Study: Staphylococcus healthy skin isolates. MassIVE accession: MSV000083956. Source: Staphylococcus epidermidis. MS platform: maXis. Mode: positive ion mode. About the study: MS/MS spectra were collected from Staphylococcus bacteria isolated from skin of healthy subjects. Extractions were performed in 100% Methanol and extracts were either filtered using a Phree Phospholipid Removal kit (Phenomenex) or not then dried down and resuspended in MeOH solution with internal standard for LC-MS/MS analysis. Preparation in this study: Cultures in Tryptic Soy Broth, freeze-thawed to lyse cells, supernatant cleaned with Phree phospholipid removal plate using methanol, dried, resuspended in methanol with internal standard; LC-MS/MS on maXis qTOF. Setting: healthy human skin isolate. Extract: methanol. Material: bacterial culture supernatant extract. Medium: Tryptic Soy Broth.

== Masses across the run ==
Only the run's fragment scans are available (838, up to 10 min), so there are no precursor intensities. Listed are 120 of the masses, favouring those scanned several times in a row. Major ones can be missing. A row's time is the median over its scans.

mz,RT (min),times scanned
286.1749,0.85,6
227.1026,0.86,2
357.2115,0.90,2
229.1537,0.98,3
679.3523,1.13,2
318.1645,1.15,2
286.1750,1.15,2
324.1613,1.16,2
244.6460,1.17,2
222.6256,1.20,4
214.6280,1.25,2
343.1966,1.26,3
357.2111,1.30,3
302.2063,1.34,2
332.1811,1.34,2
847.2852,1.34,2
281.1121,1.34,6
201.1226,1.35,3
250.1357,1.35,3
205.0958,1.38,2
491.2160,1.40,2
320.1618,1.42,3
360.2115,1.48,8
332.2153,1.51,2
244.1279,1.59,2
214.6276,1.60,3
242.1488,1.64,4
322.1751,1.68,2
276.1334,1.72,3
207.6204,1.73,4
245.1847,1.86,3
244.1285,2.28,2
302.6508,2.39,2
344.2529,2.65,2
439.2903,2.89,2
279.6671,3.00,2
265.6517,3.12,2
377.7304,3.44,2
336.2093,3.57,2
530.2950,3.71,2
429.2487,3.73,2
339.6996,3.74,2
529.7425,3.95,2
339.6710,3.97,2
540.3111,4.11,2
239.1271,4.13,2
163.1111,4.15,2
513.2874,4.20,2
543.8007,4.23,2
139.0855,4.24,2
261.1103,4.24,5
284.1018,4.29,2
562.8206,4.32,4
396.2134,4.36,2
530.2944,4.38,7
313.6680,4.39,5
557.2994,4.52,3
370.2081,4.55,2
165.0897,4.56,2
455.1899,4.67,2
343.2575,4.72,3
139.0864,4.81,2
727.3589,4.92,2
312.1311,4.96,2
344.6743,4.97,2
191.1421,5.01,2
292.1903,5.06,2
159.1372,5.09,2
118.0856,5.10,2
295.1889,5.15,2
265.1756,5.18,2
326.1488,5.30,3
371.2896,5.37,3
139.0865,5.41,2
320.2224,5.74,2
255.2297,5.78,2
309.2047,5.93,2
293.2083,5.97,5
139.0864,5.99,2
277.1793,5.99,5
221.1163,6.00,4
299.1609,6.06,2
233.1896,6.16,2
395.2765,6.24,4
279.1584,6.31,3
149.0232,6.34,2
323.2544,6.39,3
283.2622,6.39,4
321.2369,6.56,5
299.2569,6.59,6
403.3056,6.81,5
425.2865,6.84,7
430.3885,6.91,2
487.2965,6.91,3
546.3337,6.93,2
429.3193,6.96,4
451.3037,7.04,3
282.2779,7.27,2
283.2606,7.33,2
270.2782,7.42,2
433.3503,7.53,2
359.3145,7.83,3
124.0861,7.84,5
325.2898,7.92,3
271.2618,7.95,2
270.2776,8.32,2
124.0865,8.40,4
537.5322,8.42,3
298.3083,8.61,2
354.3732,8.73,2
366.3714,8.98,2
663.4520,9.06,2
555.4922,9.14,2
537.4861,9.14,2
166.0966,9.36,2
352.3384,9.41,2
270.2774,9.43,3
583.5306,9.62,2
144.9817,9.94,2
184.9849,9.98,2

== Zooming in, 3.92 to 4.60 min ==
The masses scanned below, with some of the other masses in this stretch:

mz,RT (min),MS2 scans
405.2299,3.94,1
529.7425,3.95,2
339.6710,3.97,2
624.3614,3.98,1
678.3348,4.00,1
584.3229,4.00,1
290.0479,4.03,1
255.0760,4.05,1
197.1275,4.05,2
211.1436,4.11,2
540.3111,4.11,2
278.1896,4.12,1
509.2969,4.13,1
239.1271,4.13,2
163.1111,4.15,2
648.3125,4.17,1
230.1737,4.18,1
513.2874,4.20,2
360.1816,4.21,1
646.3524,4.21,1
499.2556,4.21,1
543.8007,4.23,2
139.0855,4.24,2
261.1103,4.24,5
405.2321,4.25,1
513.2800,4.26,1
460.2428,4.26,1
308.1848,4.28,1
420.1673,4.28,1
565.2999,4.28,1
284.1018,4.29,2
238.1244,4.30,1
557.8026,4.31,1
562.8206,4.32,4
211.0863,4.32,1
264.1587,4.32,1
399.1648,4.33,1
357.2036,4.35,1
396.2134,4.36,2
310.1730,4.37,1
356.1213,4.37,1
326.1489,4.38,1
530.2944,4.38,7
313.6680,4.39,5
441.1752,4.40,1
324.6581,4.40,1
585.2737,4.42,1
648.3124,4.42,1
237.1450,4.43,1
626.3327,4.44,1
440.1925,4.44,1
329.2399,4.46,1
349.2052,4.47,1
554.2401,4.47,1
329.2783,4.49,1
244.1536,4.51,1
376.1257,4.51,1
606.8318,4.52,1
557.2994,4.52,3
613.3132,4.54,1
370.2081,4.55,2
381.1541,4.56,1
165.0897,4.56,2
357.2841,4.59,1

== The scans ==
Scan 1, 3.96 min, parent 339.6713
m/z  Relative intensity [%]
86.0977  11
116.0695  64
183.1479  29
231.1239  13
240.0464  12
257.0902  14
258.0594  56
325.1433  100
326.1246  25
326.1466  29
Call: Small ions: 116.0695 C5H10NO2+, 86.0977 C5H12N+.

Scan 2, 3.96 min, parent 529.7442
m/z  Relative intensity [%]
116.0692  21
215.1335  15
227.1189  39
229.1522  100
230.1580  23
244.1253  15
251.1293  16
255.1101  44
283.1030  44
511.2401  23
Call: Small ions: 116.0692 C5H10NO2+.

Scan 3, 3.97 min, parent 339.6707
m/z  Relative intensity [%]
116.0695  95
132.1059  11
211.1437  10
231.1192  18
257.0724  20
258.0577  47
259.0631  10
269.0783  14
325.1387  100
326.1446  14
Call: Small ions: 116.0695 C5H10NO2+.

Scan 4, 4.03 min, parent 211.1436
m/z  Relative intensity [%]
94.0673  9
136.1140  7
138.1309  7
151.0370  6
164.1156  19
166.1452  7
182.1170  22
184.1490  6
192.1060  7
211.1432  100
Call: Ion formula probably C11H19N2O2+. A better scan would help confirm this.

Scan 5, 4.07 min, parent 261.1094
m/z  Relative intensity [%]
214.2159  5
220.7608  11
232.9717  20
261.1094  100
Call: Ion formula probably C15H17O4+. A better scan would help confirm this.

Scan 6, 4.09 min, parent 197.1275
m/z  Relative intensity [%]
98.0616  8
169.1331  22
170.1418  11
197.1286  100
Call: Ion formula probably C10H17N2O2+. Confidence 0.69.
Peak assignments: 98.0616 C5H8NO+ (loss of C5H9NO); 169.1331 C9H17N2O+ (loss of CO); 197.1286 precursor

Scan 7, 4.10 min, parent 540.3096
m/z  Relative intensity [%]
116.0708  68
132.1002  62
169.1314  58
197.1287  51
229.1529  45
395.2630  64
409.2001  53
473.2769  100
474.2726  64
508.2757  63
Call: Small ions: 116.0708 C5H10NO2+.

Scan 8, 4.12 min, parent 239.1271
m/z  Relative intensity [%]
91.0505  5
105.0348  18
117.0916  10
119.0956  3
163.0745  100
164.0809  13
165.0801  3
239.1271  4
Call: Ion C13H19O4+, likely [M+H]+ of C13H18O4; structure open. Confidence 0.93. Class: Benzene and substituted derivatives. A better scan would help confirm this.
Candidates for C13H18O4 [M+H]+, with the chance of each: 1-(2-hydroxypropoxy)propan-2-yl benzoate, CC(O)COCC(C)OC(=O)c1ccccc1 (17%); 1-(1-hydroxypropan-2-yloxy)propan-2-yl benzoate, CC(CO)OCC(C)OC(=O)c1ccccc1 (8%); 2-(2-hydroxypropoxy)propyl benzoate, CC(O)COC(C)COC(=O)c1ccccc1 (8%); 3-(3-hydroxypropoxy)propyl benzoate, O=C(OCCCOCCCO)c1ccccc1 (5%); 2-(1-hydroxypropan-2-yloxy)propyl benzoate, CC(CO)OC(C)COC(=O)c1ccccc1 (4%); none of these (58%)
Peak assignments: 105.0348 C7H5O+; 117.0916 C6H13O2+; 163.0745 C10H11O2+ (loss of C3H8O2); 239.1271 precursor

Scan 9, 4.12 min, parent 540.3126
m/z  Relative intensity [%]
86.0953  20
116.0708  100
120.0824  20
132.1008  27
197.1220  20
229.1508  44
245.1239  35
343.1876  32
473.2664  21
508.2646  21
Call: Small ions: 116.0708 C5H10NO2+, 86.0953 C5H12N+.

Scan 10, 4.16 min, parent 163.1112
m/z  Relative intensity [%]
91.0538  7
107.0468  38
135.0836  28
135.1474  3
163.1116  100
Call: Composition C11H15O+; not identified further. A better scan would help confirm this.

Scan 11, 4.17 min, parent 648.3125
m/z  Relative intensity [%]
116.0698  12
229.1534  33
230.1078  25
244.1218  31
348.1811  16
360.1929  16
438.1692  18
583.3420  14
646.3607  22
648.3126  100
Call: Ion C31H43N7NaO7+, likely [M+Na]+ of C31H43N7O7; structure open. Another ion of the same compound would help confirm this. Confidence 0.76.
Peak assignments: 116.0698 C5H10NO2+; 648.3126 precursor

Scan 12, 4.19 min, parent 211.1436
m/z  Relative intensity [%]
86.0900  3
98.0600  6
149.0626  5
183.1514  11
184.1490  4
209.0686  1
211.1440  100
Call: Ion C11H19N2O2+, likely [M+H]+ of C11H18N2O2; structure open.

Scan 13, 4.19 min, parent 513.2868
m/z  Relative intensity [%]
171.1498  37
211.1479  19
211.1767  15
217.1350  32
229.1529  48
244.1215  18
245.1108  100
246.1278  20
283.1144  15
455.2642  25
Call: No confident match or formula.

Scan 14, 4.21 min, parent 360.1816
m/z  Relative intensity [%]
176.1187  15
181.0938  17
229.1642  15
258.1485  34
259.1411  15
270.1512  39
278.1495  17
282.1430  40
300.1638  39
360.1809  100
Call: Ion formula probably C20H26NO5+. A better scan would help confirm this. Confidence 0.76.
Peak assignments: 258.1485 C16H20NO2+; 270.1512 C17H20NO2+ (loss of C3H6O3); 360.1809 precursor

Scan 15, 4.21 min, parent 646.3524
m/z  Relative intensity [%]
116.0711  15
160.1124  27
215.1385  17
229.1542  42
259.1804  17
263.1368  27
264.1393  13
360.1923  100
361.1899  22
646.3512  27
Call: Small ions: 116.0711 C5H10NO2+.

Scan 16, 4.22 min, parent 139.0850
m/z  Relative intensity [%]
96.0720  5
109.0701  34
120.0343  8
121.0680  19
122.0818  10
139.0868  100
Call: Ion formula probably C7H11N2O+. A better scan would help confirm this.

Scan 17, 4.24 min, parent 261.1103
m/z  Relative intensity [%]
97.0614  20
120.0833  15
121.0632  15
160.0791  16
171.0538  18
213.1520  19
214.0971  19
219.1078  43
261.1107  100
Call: Ion formula probably C15H17O4+. A better scan would help confirm this.

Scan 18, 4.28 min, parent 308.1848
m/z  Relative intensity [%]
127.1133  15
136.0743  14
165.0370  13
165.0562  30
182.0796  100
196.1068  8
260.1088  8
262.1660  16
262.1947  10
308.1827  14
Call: Tentatively Tyr-C8:0, CCCCCCCC(=O)NC(Cc1ccc(O)cc1)C(=O)O or a related isomer (C17H25NO4, [M+H]+). Confidence 0.51.
Candidates for C17H25NO4 [M+H]+, with the chance of each: Tyr-C8:0, CCCCCCCC(=O)NC(Cc1ccc(O)cc1)C(=O)O (16%); CCCCCCCC(=O)NC(Cc1ccccc1O)C(=O)O (in silico) (3%); none of these (81%)
Peak assignments: 127.1133 C8H15O+; 136.0743 C8H10NO+; 182.0796 C9H12NO3+; 308.1827 precursor

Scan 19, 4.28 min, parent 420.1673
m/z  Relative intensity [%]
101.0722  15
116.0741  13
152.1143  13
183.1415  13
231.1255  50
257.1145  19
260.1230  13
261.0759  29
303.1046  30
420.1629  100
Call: Small ions: 101.0722 C4H9N2O+.

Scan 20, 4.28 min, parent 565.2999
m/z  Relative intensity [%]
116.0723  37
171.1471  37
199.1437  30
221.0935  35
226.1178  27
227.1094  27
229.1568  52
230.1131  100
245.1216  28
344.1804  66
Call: Small ions: 116.0723 C5H10NO2+.

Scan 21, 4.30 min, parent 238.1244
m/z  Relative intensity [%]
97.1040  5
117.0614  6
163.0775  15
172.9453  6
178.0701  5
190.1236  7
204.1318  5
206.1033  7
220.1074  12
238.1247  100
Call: Losses from the precursor: C2H8NO4P to 97.1040.

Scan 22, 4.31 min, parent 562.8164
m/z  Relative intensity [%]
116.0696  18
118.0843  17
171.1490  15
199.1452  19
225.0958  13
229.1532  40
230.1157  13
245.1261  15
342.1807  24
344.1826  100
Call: Small ions: 118.0843 C5H12NO2+, 116.0696 C5H10NO2+.

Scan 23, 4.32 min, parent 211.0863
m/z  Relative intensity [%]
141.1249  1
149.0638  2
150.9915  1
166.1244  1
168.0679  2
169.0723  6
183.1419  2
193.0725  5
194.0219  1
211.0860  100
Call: Composition C13H11N2O+; not identified further. A better scan would help confirm this.

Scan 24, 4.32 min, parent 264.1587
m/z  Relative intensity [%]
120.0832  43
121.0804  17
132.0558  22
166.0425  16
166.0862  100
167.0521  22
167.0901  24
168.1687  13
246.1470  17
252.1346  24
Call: Losses from the precursor: H2O to 246.1470.

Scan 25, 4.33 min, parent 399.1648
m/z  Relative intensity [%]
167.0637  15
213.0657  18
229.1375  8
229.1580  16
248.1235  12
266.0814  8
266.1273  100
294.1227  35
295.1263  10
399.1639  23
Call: Ion C20H23N4O5+, likely [M+H]+ of C20H22N4O5; structure open. A better scan would help confirm this. Confidence 0.87.
Candidates for C20H22N4O5 [M+H]+, with the chance of each: CC(C)C(NC(=O)c1cc2c(cn1)[nH]c1ccccc12)C(=O)NC(CO)C(=O)O (in silico) (18%); none of these (82%)
Peak assignments: 213.0657 C12H9N2O2+; 229.1580 C16H21O+; 266.0814 C16H12NO3+; 266.1273 C16H16N3O+; 294.1227 C17H16N3O2+; 399.1639 precursor

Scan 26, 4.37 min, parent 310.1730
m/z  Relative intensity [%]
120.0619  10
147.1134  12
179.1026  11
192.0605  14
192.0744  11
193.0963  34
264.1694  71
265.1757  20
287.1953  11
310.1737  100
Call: Ion formula probably C15H24N3O4+. This spectrum alone may not be enough to confirm it. Confidence 0.60.
Peak assignments: 147.1134 C6H15N2O2+; 179.1026 C6H15N2O4+; 192.0744 C9H10N3O2+; 193.0963 C10H13N2O2+; 264.1694 C14H22N3O2+ (loss of CH2O2); 310.1737 precursor

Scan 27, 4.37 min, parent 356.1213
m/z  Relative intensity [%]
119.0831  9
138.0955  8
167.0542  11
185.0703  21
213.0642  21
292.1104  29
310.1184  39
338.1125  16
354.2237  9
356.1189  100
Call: Losses from the precursor: H2O to 338.1125, CH2O2 to 310.1184. Tentative formulas, best first: C16H20F2N3O2S+ 0.34.

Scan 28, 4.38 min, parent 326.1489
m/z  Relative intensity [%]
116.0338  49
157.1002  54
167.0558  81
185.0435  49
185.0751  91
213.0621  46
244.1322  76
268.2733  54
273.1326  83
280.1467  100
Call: Ion formula probably C18H20N3O3+.

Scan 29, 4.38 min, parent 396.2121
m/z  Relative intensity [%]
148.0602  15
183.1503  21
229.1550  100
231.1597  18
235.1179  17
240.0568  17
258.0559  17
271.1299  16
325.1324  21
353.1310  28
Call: Unassigned.

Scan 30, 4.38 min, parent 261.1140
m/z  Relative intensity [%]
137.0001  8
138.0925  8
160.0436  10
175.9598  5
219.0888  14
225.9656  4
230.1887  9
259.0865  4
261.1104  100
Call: Ion formula probably C15H17O4+. A better scan would help confirm this.

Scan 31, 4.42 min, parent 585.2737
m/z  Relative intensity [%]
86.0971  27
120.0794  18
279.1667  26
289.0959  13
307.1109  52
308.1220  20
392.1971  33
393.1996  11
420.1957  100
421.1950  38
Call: Tentatively CSCCC(NC=O)C(=O)NC(CC(C)C)C(=O)NC(Cc1ccccc1)C(=O)NC(Cc1ccccc1)C(=O)O or a related isomer (C30H40N4O6S, [M+H]+). A better scan would help confirm this. Confidence 0.64.
Peak assignments: 86.0971 C5H12N+; 120.0794 C8H10N+

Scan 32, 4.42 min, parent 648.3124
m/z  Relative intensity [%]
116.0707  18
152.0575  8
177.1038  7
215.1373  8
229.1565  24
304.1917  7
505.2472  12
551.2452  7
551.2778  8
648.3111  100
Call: Ion C31H43N7NaO7+, likely [M+Na]+ of C31H43N7O7; structure open. Another ion of the same compound would help confirm this. Confidence 0.77.
Peak assignments: 116.0707 C5H10NO2+; 152.0575 C5H6N5O+; 177.1038 C10H13N2O+; 648.3111 precursor

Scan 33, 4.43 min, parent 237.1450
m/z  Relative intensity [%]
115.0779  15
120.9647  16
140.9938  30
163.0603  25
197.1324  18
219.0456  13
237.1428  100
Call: Ion formula probably C12H22NaO3+. Another ion of the same compound would help confirm this.

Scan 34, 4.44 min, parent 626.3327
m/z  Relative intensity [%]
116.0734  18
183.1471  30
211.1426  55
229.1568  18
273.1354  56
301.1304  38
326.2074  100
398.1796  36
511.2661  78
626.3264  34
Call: Appears at about the same time as scan 32, and the two masses fit one molecule, C31H43N7O7, as [M+Na]+ there and [M+H]+ here. So this ion is probably C31H44N7O7+.
Peak assignments: 211.1426 C11H19N2O2+; 626.3264 precursor

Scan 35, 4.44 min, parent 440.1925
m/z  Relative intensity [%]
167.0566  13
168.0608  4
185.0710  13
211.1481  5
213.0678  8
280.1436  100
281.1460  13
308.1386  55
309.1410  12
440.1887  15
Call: Ion C22H26N5O5+, likely [M+H]+ of C22H25N5O5; structure open. Confidence 0.75.
Candidates for C22H25N5O5 [M+H]+, with the chance of each: CC(C)CC(NC(=O)c1cc2c(cn1)[nH]c1ccccc12)C(=O)NC(CC(N)=O)C(=O)O (in silico) (18%); none of these (82%)
Peak assignments: 167.0566 C6H7N4O2+; 185.0710 C11H9N2O+; 211.1481 C16H19+; 280.1436 C17H18N3O+; 440.1887 precursor

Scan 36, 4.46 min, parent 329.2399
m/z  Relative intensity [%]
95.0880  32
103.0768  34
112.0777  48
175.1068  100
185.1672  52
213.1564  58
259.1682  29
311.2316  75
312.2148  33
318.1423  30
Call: Ion formula probably C17H33N2O4+. A better scan would help confirm this.

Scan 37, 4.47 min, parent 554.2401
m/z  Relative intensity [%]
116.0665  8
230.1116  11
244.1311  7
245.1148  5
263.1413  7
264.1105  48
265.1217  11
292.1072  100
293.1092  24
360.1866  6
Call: Tentative formulas, best first: C27H40NO9S+ 0.14.

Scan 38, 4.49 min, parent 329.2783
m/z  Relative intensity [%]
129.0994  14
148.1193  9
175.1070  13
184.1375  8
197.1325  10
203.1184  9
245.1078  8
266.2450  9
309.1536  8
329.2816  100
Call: Ion formula probably C18H37N2O3+. A better scan would help confirm this.

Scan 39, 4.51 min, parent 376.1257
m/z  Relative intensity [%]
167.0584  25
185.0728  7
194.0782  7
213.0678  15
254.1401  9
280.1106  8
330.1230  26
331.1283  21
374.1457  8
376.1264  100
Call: Losses from the precursor: CH2O2 to 330.1230.

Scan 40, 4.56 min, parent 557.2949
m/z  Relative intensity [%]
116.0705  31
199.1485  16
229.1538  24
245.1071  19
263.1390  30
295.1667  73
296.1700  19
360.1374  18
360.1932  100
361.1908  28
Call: Ion C29H41N4O7+, likely [M+H]+ of C29H40N4O7; structure open. A better scan would help confirm this. Confidence 0.73.
Peak assignments: 116.0705 C5H10NO2+; 199.1485 C15H19+; 229.1538 C11H21N2O3+; 263.1390 C14H19N2O3+

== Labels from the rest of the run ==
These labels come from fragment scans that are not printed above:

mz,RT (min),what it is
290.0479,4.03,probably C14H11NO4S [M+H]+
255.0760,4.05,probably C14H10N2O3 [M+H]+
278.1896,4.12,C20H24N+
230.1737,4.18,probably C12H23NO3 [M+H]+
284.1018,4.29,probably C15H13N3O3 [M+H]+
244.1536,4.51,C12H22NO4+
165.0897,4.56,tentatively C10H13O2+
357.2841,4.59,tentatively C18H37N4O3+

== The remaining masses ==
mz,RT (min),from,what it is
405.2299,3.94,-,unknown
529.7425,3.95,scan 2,unknown
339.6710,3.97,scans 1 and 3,unknown
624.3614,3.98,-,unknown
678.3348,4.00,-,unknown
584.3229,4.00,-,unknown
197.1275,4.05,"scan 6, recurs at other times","tentatively C10H17N2O2+ (perhaps background, or a peak's tail)"
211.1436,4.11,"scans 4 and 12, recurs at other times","probably C11H18N2O2 [M+H]+ (perhaps background, or a peak's tail)"
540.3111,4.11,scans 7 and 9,unknown
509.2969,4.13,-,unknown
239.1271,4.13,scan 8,probably C13H18O4 [M+H]+
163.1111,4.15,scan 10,probably C11H15O+
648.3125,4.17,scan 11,probably C31H43N7O7 [M+Na]+
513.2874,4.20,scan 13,unknown
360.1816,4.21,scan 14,tentatively C20H26NO5+
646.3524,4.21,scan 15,unknown
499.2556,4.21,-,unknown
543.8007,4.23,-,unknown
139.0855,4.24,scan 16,tentatively C7H11N2O+
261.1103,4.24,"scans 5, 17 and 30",tentatively C15H17O4+
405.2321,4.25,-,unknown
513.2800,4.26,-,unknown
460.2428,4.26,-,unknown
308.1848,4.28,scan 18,"tentatively Tyr-C8:0 or an isomer, C17H25NO4 [M+H]+"
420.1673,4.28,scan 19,unknown
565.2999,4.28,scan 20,unknown
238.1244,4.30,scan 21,unknown
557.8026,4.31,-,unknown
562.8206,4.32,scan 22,unknown
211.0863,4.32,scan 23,probably C13H11N2O+
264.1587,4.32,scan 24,unknown
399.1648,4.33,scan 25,probably C20H22N4O5 [M+H]+
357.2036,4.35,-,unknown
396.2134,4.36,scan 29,unknown
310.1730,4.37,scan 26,tentatively C15H24N3O4+
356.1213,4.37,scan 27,unknown
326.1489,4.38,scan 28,tentatively C18H20N3O3+
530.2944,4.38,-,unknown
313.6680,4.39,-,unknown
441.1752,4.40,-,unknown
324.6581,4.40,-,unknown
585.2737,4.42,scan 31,"tentatively CSCCC(NC=O)C(=O)NC(CC(C)C)C(=O)NC(Cc1ccccc1)C(=O)NC(Cc1ccccc1)C(=O)O or an isomer, C30H40N4O6S [M+H]+"
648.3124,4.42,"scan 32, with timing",probably [M+Na]+ of the molecule that gives 626.3327 (C31H43N7O7)
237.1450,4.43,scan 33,tentatively C12H22NaO3+
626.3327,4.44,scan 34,probably C31H43N7O7 [M+H]+
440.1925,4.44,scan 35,probably C22H25N5O5 [M+H]+
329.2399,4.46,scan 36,tentatively C17H33N2O4+
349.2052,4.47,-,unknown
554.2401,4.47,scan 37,unknown
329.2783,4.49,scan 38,tentatively C18H37N2O3+
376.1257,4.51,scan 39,unknown
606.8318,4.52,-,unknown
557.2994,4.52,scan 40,probably C29H40N4O7 [M+H]+
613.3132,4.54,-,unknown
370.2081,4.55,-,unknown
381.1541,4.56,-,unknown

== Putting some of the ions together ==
- At 4.44 min, 2 masses probably come from one molecule, C31H43N7O7: 626.3327 [M+H]+ and 648.3124 [M+Na]+.